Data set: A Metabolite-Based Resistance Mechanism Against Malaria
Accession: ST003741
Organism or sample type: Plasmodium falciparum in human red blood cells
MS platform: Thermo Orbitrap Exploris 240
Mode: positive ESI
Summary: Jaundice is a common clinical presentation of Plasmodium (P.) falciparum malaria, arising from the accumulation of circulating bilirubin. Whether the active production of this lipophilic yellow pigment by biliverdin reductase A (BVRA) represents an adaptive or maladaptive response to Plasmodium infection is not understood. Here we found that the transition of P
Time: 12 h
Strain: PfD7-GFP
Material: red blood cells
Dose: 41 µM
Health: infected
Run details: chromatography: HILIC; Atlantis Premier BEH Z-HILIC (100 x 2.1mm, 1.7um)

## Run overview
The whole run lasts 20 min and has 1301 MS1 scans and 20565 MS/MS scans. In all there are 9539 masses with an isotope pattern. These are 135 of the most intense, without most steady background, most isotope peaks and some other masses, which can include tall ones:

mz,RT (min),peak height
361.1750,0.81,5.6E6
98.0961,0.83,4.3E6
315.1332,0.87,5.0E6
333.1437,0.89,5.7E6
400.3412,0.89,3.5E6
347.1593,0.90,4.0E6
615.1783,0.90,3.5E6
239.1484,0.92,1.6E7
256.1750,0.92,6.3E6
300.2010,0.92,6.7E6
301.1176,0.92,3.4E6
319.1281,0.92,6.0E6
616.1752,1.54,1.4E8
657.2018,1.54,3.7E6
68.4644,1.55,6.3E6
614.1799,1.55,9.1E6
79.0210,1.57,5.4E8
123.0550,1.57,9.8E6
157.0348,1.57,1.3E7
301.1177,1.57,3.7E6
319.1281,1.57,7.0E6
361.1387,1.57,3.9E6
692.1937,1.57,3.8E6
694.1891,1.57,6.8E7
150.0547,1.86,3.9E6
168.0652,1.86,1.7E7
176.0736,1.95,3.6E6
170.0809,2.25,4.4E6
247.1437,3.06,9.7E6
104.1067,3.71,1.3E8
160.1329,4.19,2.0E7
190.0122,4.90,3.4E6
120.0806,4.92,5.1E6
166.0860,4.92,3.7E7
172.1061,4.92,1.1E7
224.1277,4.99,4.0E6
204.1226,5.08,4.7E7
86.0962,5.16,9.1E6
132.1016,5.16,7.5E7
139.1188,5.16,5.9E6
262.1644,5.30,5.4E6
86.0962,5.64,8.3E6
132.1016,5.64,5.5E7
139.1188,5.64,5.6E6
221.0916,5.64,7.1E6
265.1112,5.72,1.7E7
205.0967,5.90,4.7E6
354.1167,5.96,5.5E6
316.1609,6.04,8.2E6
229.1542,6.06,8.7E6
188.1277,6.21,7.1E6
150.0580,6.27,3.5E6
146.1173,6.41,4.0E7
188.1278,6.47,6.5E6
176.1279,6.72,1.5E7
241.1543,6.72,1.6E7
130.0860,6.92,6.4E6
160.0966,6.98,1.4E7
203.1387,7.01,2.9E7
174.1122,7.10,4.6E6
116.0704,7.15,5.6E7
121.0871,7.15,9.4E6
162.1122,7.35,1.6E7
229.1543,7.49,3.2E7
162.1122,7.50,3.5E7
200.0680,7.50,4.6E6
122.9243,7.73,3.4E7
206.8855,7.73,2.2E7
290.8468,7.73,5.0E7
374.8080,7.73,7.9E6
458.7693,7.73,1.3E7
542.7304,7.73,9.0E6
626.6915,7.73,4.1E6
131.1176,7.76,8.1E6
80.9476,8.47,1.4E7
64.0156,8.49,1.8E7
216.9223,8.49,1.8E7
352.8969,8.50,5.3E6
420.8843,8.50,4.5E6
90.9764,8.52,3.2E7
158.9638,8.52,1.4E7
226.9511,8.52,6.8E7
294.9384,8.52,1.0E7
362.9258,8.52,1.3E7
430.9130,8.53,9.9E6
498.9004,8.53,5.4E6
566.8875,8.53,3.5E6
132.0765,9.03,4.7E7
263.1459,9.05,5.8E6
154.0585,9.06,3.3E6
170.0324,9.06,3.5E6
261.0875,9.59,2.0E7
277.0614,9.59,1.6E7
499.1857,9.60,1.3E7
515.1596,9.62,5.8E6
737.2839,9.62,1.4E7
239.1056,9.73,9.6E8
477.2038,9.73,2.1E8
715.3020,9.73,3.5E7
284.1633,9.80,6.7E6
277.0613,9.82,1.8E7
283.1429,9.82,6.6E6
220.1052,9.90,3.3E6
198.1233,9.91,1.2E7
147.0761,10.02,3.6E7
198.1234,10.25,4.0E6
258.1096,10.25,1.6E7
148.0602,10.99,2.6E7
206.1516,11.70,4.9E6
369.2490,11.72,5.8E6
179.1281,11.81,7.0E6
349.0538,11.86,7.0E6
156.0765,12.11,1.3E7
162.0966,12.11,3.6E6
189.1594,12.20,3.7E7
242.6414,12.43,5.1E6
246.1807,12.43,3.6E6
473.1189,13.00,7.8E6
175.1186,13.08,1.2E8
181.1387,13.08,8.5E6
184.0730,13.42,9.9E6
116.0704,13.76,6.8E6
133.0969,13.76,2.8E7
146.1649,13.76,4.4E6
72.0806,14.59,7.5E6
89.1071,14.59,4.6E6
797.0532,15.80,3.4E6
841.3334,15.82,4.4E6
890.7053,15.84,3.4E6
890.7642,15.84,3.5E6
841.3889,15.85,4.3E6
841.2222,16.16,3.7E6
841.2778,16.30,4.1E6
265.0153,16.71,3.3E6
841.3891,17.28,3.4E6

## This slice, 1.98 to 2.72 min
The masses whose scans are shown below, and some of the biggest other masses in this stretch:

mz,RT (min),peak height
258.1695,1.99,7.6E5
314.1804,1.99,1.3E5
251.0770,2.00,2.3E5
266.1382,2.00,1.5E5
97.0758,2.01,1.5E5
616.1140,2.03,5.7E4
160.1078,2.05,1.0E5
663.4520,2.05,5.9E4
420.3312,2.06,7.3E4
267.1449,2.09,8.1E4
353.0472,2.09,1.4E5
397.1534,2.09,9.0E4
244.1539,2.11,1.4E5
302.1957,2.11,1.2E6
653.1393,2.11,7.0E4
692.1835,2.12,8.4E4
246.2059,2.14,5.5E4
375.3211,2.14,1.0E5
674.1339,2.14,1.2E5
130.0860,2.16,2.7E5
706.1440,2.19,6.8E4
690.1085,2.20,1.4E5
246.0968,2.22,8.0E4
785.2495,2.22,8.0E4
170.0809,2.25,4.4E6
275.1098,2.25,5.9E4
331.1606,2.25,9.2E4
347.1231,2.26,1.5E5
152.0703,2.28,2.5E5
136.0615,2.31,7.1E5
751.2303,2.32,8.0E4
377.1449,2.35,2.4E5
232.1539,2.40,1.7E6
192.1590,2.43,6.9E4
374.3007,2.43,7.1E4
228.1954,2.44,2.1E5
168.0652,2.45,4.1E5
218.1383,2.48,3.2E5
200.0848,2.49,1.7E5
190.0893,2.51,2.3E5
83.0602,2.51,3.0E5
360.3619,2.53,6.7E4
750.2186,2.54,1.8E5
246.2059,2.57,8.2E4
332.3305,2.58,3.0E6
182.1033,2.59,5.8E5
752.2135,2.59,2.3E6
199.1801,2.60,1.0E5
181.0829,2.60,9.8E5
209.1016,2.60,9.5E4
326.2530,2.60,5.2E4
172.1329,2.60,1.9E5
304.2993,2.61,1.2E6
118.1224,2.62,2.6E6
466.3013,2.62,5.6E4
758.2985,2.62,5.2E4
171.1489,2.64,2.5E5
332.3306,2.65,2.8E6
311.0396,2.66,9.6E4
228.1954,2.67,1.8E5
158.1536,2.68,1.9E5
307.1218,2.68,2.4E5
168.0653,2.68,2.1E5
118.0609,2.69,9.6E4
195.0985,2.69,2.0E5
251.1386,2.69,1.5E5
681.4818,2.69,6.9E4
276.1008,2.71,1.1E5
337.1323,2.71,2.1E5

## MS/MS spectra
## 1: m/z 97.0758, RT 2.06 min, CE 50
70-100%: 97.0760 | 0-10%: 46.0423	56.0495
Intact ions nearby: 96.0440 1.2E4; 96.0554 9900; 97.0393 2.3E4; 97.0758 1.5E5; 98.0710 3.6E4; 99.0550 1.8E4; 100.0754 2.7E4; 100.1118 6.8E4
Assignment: Composition C5H9N2+; not identified further. Estimated probability 0.98.
Peak assignments:
97.0760 = precursor
56.0495 = C3H6N+ loss of C2H3N

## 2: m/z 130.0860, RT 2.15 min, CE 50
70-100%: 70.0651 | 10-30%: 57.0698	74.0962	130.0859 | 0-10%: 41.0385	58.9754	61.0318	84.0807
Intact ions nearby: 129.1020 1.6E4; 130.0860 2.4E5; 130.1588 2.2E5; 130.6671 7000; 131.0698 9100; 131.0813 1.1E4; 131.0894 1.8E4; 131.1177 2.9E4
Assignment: Ion C6H12NO2+, likely [M+H]+ of C6H11NO2; structure open. Estimated probability 0.98.
Peak assignments:
130.0859 = precursor
84.0807 = C5H10N+ loss of CH2O2
74.0962 = C4H12N+ loss of C2O2
70.0651 = C4H8N+ loss of C2H4O2
57.0698 = C4H9+ loss of C2H3NO2
41.0385 = C3H5+ loss of C3H7NO2
Structure candidates for C6H11NO2 [M+H]+, most likely first:
O=C(O)CC1CCCN1 0.05
Methyl D-prolinate, COC(=O)C1CCCN1 0.05
other 0.90

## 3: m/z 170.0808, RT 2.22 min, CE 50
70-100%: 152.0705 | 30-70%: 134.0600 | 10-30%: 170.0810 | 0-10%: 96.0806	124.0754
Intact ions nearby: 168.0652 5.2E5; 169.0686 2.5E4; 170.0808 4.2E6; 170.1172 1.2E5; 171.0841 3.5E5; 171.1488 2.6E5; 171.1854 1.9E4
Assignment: [M+H]+ of C8H11NO3: pyridoxine, Cc1ncc(CO)c(CO)c1O. Estimated probability 0.90. Class: Pyridines and derivatives.
Peak assignments:
170.0810 = precursor
152.0705 = C8H10NO2+ loss of H2O
134.0600 = C8H8NO+ loss of 2 H2O
124.0754 = C7H10NO+ loss of CH2O2
Structure candidates for C8H11NO3 [M+H]+, most likely first:
pyridoxine, Cc1ncc(CO)c(CO)c1O 0.90
other 0.10

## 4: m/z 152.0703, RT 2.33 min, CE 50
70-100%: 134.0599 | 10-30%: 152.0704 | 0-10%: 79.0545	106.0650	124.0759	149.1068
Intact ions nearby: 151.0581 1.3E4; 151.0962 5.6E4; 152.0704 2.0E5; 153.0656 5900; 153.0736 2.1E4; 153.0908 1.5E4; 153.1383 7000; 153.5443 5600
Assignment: Comes out with scan 3, and the two masses fit one molecule, C8H11NO3, as [M+H]+ there and [M+H-H2O]+ here. So this ion is probably C8H10NO2+.
Peak assignments:
152.0704 = precursor
134.0599 = C8H8NO+ loss of H2O
124.0759 = C7H10NO+ loss of CO
106.0650 = C7H8N+ loss of CH2O2
79.0545 = C6H7+ loss of C2H3NO2

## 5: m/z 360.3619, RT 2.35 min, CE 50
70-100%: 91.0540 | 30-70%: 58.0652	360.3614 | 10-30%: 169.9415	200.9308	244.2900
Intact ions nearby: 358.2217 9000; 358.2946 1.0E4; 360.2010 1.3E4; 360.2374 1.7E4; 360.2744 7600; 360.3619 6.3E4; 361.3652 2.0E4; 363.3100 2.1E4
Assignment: Composition C25H46N+; not identified further. Estimated probability 0.99.
Peak assignments:
360.3614 = precursor
91.0540 = C7H7+
58.0652 = C3H8N+

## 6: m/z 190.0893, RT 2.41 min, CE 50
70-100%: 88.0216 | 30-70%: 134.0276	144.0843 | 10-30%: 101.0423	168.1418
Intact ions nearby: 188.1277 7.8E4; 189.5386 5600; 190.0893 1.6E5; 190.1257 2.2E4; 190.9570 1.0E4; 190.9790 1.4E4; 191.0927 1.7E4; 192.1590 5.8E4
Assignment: Ion C8H16NO2S+, likely [M+H]+ of C8H15NO2S; structure open. Estimated probability 0.91. Class: Carboxylic acids and derivatives.
Peak assignments:
144.0843 = C7H14NS+ loss of CH2O2
134.0276 = C4H8NO2S+ loss of C4H8
101.0423 = C5H9S+ loss of C3H7NO2
88.0216 = C3H6NS+ loss of C5H10O2

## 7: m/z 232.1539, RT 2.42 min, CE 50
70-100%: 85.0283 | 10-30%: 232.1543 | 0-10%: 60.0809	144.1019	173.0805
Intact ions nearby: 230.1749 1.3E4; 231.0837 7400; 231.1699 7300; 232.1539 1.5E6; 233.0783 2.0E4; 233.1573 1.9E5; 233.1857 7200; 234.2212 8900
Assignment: Composition C11H22NO4+; not identified further. Estimated probability 1.00.
Peak assignments:
232.1543 = precursor
173.0805 = C8H13O4+ loss of C3H9N
85.0283 = C4H5O2+ loss of C7H17NO2
60.0809 = C3H10N+ loss of C8H12O4

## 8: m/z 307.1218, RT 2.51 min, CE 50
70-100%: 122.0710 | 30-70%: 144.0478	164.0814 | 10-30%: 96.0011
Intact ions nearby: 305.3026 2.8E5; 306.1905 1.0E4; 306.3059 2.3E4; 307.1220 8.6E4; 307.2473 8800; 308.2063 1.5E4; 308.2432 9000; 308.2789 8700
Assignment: Ion C14H19N4O2S+, likely [M]+ of C14H19N4O2S; structure open. Estimated probability 0.98. Class: Diazines.
Peak assignments:
164.0814 = C8H10N3O+ loss of C6H9NOS
144.0478 = C6H10NOS+ loss of C8H9N3O
122.0710 = C6H8N3+ loss of C8H11NO2S
Structure candidates for C14H19N4O2S [M]+, most likely first:
CC(=O)Nc1nc(C)ncc1C[n+]1csc(CCO)c1C (in silico) 0.20
CC(=O)OCCc1sc[n+](Cc2cnc(C)nc2N)c1C 0.09
CC(=O)Nc1ccc(C[n+]2csc(CCO)c2C)c(N)n1 0.03
other 0.68

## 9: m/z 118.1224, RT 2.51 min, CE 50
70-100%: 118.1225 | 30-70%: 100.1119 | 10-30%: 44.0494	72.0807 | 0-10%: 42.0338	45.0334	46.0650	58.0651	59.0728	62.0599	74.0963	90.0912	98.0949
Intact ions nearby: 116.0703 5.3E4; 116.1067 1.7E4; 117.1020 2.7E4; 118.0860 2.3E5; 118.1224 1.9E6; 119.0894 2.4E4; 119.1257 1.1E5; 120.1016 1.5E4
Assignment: [M+H]+ of N,N-Diethylethanolamine (C6H15NO); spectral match. CCN(CC)CCO.
Peak assignments:
118.1225 = precursor
100.1119 = C6H14N+ loss of H2O
74.0963 = C4H12N+ loss of C2H4O
72.0807 = C4H10N+ loss of C2H6O
45.0334 = C2H5O+ loss of C4H11N
44.0494 = C2H6N+ loss of C4H10O

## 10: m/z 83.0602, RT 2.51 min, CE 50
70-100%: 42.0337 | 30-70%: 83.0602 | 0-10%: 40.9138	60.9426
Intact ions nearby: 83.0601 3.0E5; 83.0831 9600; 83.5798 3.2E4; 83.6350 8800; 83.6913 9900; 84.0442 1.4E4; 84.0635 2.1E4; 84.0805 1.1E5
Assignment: Composition C4H7N2+; not identified further. Estimated probability 1.00.
Peak assignments:
83.0602 = precursor
42.0337 = C2H4N+ loss of C2H3N

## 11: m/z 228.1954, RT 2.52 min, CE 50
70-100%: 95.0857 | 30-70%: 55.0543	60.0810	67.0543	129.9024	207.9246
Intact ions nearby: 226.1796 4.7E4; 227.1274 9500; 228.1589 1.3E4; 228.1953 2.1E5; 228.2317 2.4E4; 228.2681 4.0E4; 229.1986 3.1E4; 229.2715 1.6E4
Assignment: Composition C13H26NO2+; not identified further. Estimated probability 0.97.
Peak assignments:
95.0857 = C7H11+ loss of C6H15NO2
67.0543 = C5H7+ loss of C8H19NO2
60.0810 = C3H10N+ loss of C10H16O2
55.0543 = C4H7+ loss of C9H19NO2

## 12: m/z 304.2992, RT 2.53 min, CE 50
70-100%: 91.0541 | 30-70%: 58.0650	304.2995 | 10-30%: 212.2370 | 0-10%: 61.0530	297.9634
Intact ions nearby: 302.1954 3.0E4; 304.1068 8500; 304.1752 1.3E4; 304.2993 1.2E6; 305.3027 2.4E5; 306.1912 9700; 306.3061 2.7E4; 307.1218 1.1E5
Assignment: Benzododecinium, CCCCCCCCCCCC[N+](C)(C)Cc1ccccc1 or a close isomer (C21H38N, [M]+). Estimated probability 0.97. Class: Benzene and substituted derivatives.
Peak assignments:
304.2995 = precursor
212.2370 = C14H30N+ loss of C7H8
91.0541 = C7H7+
58.0650 = C3H8N+

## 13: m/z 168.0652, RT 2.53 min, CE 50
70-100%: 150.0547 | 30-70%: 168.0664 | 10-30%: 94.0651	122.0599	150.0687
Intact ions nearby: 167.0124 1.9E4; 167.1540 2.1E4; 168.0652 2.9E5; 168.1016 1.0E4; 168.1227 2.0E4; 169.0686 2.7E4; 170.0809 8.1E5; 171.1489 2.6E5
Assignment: Ion C8H10NO3+, likely [M+H]+ of C8H9NO3; structure open. Estimated probability 0.99.
Peak assignments:
168.0664 = precursor
150.0547 = C8H8NO2+ loss of H2O
122.0599 = C7H8NO+ loss of CH2O2
94.0651 = C6H8N+ loss of C2H2O3
Structure candidates for C8H9NO3 [M+H]+, most likely first:
Pyridoxal, Cc1ncc(CO)c(C=O)c1O 0.15
other 0.85

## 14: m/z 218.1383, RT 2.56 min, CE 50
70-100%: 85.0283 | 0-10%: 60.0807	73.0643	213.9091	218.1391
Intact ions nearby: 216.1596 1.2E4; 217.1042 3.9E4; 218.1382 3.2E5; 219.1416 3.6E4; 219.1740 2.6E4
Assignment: Composition C10H20NO4+; not identified further. Estimated probability 1.00.
Peak assignments:
218.1391 = precursor
85.0283 = C4H5O2+ loss of C6H15NO2
60.0807 = C3H10N+ loss of C7H10O4

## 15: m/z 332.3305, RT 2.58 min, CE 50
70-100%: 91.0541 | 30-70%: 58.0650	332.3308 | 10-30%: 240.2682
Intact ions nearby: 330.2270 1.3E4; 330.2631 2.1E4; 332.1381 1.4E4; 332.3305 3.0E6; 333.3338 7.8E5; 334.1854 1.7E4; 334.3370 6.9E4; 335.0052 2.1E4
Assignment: Benzyl-dimethyl-tetradecylammonium, CCCCCCCCCCCCCC[N+](C)(C)Cc1ccccc1 or a close isomer (C23H42N, [M]+). Estimated probability 0.97.
Peak assignments:
332.3308 = precursor
240.2682 = C16H34N+ loss of C7H8
91.0541 = C7H7+
58.0650 = C3H8N+

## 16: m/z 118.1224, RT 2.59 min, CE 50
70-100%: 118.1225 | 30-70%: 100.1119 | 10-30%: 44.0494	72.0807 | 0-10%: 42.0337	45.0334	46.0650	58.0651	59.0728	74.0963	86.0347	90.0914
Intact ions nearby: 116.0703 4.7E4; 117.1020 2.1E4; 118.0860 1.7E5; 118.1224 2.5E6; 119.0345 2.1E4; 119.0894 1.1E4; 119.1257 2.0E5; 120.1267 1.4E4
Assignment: [M+H]+ of N,N-Diethylethanolamine (C6H15NO); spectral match. N(CC)(CC)CCO.
Peak assignments:
118.1225 = precursor
100.1119 = C6H14N+ loss of H2O
74.0963 = C4H12N+ loss of C2H4O
72.0807 = C4H10N+ loss of C2H6O
45.0334 = C2H5O+ loss of C4H11N
44.0494 = C2H6N+ loss of C4H10O

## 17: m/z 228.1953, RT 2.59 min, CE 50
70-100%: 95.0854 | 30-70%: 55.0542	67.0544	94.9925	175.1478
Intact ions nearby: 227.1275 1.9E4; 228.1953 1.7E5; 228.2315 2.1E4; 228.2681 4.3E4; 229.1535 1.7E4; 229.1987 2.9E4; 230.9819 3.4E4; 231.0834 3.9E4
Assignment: Composition C13H26NO2+; not identified further. Estimated probability 1.00.
Peak assignments:
175.1478 = C13H19+ loss of 2 H2O + NH3
95.0854 = C7H11+ loss of C6H15NO2
67.0544 = C5H7+ loss of C8H19NO2
55.0542 = C4H7+ loss of C9H19NO2

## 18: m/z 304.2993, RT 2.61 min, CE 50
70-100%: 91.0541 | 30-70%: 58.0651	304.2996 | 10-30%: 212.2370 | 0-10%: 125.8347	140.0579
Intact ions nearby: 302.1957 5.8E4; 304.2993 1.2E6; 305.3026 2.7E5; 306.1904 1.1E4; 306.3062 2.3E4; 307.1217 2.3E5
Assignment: Composition C21H38N+; not identified further. Estimated probability 1.00. Class: Benzene and substituted derivatives.
Peak assignments:
304.2996 = precursor
212.2370 = C14H30N+ loss of C7H8
91.0541 = C7H7+
58.0651 = C3H8N+

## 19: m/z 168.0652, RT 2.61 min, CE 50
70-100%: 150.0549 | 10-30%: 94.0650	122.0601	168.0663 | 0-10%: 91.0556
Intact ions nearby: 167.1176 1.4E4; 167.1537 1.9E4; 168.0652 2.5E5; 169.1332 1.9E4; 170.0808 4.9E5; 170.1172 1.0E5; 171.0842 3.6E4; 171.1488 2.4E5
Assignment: Ion C8H10NO3+, likely [M+H]+ of C8H9NO3; structure open. Estimated probability 0.99.
Peak assignments:
168.0663 = precursor
150.0549 = C8H8NO2+ loss of H2O
122.0601 = C7H8NO+ loss of CH2O2
94.0650 = C6H8N+ loss of C2H2O3
Structure candidates for C8H9NO3 [M+H]+, most likely first:
Pyridoxal, Cc1ncc(CO)c(C=O)c1O 0.15
other 0.85

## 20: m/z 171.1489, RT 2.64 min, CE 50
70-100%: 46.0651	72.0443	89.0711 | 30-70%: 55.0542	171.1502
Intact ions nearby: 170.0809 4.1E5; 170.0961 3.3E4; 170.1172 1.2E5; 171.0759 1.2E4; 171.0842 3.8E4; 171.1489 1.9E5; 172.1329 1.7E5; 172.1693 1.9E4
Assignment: Ion C9H19N2O+, likely [M+H]+ of C9H18N2O; structure open. Estimated probability 0.99.
Peak assignments:
171.1502 = precursor
89.0711 = C3H9N2O+ loss of C6H10
72.0443 = C3H6NO+ loss of C6H13N
55.0542 = C4H7+ loss of C5H12N2O
46.0651 = C2H8N+ loss of C7H11NO
Structure candidates for C9H18N2O [M+H]+, most likely first:
3-Cyclohexyl-1,1-dimethylurea, CN(C)C(=O)NC1CCCCC1 0.19
other 0.81

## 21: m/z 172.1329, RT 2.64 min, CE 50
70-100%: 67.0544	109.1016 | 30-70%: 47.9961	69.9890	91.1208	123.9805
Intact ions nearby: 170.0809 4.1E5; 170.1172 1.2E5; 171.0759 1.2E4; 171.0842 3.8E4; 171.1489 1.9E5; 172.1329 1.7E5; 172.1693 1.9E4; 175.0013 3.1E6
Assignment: Composition C9H18NO2+; not identified further. Estimated probability 0.96.
Peak assignments:
109.1016 = C8H13+ loss of CH5NO2
67.0544 = C5H7+ loss of C4H11NO2

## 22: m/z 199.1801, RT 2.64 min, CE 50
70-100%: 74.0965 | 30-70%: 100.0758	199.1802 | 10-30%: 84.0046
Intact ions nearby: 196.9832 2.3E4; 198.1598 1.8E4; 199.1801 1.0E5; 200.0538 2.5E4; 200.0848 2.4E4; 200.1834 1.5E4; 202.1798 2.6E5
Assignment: Ion C11H23N2O+, likely [M+H]+ of C11H22N2O; structure open. Estimated probability 0.91.
Peak assignments:
199.1802 = precursor
100.0758 = C5H10NO+ loss of C6H13N
74.0965 = C4H12N+ loss of C7H11NO
Structure candidates for C11H22N2O [M+H]+, most likely first:
3-cyclohexyl-1,1-diethylurea, CCN(CC)C(=O)NC1CCCCC1 0.39
other 0.61

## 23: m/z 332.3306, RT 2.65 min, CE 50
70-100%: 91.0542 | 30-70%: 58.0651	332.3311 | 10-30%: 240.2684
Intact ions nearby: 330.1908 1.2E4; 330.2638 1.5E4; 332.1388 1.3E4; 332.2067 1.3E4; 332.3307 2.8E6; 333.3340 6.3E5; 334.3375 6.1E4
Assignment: Benzyl-dimethyl-tetradecylammonium, CCCCCCCCCCCCCC[N+](C)(C)Cc1ccccc1 or a close isomer (C23H42N, [M]+). Estimated probability 0.97.
Peak assignments:
332.3311 = precursor
240.2684 = C16H34N+ loss of C7H8
91.0542 = C7H7+
58.0651 = C3H8N+

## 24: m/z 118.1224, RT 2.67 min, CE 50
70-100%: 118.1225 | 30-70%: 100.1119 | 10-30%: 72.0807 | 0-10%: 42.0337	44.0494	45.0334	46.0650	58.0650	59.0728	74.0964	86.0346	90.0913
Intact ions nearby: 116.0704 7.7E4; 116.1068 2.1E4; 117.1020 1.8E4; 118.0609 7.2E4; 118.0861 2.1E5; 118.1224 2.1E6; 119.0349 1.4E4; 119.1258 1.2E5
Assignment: Putatively N,N-Diethylethanolamine (C6H15NO, [M+H]+): CCN(CC)CCO.
Peak assignments:
118.1225 = precursor
100.1119 = C6H14N+ loss of H2O
74.0964 = C4H12N+ loss of C2H4O
72.0807 = C4H10N+ loss of C2H6O
45.0334 = C2H5O+ loss of C4H11N
44.0494 = C2H6N+ loss of C4H10O

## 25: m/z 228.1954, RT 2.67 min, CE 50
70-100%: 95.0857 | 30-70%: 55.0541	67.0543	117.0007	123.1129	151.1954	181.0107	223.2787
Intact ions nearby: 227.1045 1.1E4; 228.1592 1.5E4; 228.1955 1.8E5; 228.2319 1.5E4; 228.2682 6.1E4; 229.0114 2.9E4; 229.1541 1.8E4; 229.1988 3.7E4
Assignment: Composition C13H26NO2+; not identified further. Estimated probability 0.96.
Peak assignments:
95.0857 = C7H11+ loss of C6H15NO2
67.0543 = C5H7+ loss of C8H19NO2
55.0541 = C4H7+ loss of C9H19NO2

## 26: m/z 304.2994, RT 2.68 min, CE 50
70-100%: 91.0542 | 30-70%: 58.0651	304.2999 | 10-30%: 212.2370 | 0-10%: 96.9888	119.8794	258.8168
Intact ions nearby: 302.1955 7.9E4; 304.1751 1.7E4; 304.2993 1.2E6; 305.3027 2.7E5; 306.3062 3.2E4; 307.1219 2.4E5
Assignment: Composition C21H38N+; not identified further. Estimated probability 1.00. Class: Benzene and substituted derivatives.
Peak assignments:
304.2999 = precursor
212.2370 = C14H30N+ loss of C7H8
91.0542 = C7H7+
58.0651 = C3H8N+

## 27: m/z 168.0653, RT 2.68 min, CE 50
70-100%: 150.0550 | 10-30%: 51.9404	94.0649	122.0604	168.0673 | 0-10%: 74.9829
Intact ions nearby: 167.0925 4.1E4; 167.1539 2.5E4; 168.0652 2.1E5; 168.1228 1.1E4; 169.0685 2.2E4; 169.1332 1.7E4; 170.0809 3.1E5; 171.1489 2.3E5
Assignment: Ion C8H10NO3+, likely [M+H]+ of C8H9NO3; structure open. Estimated probability 0.76.
Peak assignments:
168.0673 = precursor
150.0550 = C8H8NO2+ loss of H2O
122.0604 = C7H8NO+ loss of CH2O2
94.0649 = C6H8N+ loss of C2H2O3

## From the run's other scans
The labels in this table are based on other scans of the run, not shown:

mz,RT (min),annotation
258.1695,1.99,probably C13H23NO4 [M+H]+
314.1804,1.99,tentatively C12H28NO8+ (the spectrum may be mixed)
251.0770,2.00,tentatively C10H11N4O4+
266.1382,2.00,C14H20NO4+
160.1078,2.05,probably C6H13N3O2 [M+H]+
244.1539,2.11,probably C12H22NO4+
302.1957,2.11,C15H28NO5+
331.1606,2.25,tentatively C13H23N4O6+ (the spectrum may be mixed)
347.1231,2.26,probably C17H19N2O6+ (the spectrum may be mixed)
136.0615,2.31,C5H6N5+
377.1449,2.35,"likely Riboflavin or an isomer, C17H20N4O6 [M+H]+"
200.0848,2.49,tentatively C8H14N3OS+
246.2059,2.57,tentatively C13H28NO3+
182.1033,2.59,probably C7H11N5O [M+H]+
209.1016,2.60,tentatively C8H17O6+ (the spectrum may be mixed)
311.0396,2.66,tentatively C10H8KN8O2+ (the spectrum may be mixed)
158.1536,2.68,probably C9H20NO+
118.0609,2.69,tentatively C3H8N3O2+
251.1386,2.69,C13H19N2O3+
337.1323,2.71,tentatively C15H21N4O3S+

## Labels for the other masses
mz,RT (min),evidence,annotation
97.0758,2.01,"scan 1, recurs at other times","C5H9N2+ (perhaps background, or a peak's tail)"
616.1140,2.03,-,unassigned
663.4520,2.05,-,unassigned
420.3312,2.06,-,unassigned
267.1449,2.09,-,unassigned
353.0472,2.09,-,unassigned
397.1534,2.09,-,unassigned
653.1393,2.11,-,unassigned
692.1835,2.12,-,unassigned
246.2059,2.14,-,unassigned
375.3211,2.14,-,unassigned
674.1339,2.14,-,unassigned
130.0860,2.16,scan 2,probably C6H11NO2 [M+H]+
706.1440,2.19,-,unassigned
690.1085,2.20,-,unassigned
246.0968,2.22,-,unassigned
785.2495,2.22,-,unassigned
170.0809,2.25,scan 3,"pyridoxine, C8H11NO3 [M+H]+"
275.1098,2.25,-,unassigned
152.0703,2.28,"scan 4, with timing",probably [M+H-H2O]+ of the molecule that gives 170.0809 (pyridoxine)
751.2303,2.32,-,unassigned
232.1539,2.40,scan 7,C11H22NO4+
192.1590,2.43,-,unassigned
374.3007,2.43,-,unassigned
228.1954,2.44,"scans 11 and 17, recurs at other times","C13H26NO2+ (perhaps background, or a peak's tail)"
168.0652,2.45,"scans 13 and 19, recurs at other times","probably C8H9NO3 [M+H]+ (perhaps background, or a peak's tail)"
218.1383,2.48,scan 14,C10H20NO4+
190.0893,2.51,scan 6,probably C8H15NO2S [M+H]+
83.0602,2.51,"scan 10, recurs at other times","C4H7N2+ (perhaps background, or a peak's tail)"
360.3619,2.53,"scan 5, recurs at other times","C25H46N+ (perhaps background, or a peak's tail)"
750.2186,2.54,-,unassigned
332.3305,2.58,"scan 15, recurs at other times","Benzyl-dimethyl-tetradecylammonium or an isomer, C23H42N [M]+, usually a lab contaminant (perhaps background, or a peak's tail)"
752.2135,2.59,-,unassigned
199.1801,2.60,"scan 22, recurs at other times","probably C11H22N2O [M+H]+ (perhaps background, or a peak's tail)"
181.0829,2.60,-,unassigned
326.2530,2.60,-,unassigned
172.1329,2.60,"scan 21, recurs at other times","C9H18NO2+ (perhaps background, or a peak's tail)"
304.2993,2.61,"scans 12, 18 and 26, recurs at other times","Benzododecinium or an isomer, C21H38N [M]+, usually a lab contaminant (perhaps background, or a peak's tail)"
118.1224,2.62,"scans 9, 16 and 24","putatively N,N-Diethylethanolamine, C6H15NO [M+H]+, usually a lab contaminant"
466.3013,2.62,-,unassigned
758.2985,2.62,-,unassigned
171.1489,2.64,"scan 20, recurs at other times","probably C9H18N2O [M+H]+ (perhaps background, or a peak's tail)"
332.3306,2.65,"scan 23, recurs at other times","Benzyl-dimethyl-tetradecylammonium or an isomer, C23H42N [M]+, usually a lab contaminant (perhaps background, or a peak's tail)"
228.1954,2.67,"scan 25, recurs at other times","C13H26NO2+ (perhaps background, or a peak's tail)"
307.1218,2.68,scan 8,probably C14H19N4O2S [M]+
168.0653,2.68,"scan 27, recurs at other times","probably C8H9NO3 [M+H]+ (perhaps background, or a peak's tail)"
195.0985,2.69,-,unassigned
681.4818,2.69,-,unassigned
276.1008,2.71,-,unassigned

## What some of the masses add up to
- At 2.25 min, 2 masses probably come from one molecule, pyridoxine (C8H11NO3): 170.0809 [M+H]+ and 152.0703 [M+H-H2O]+.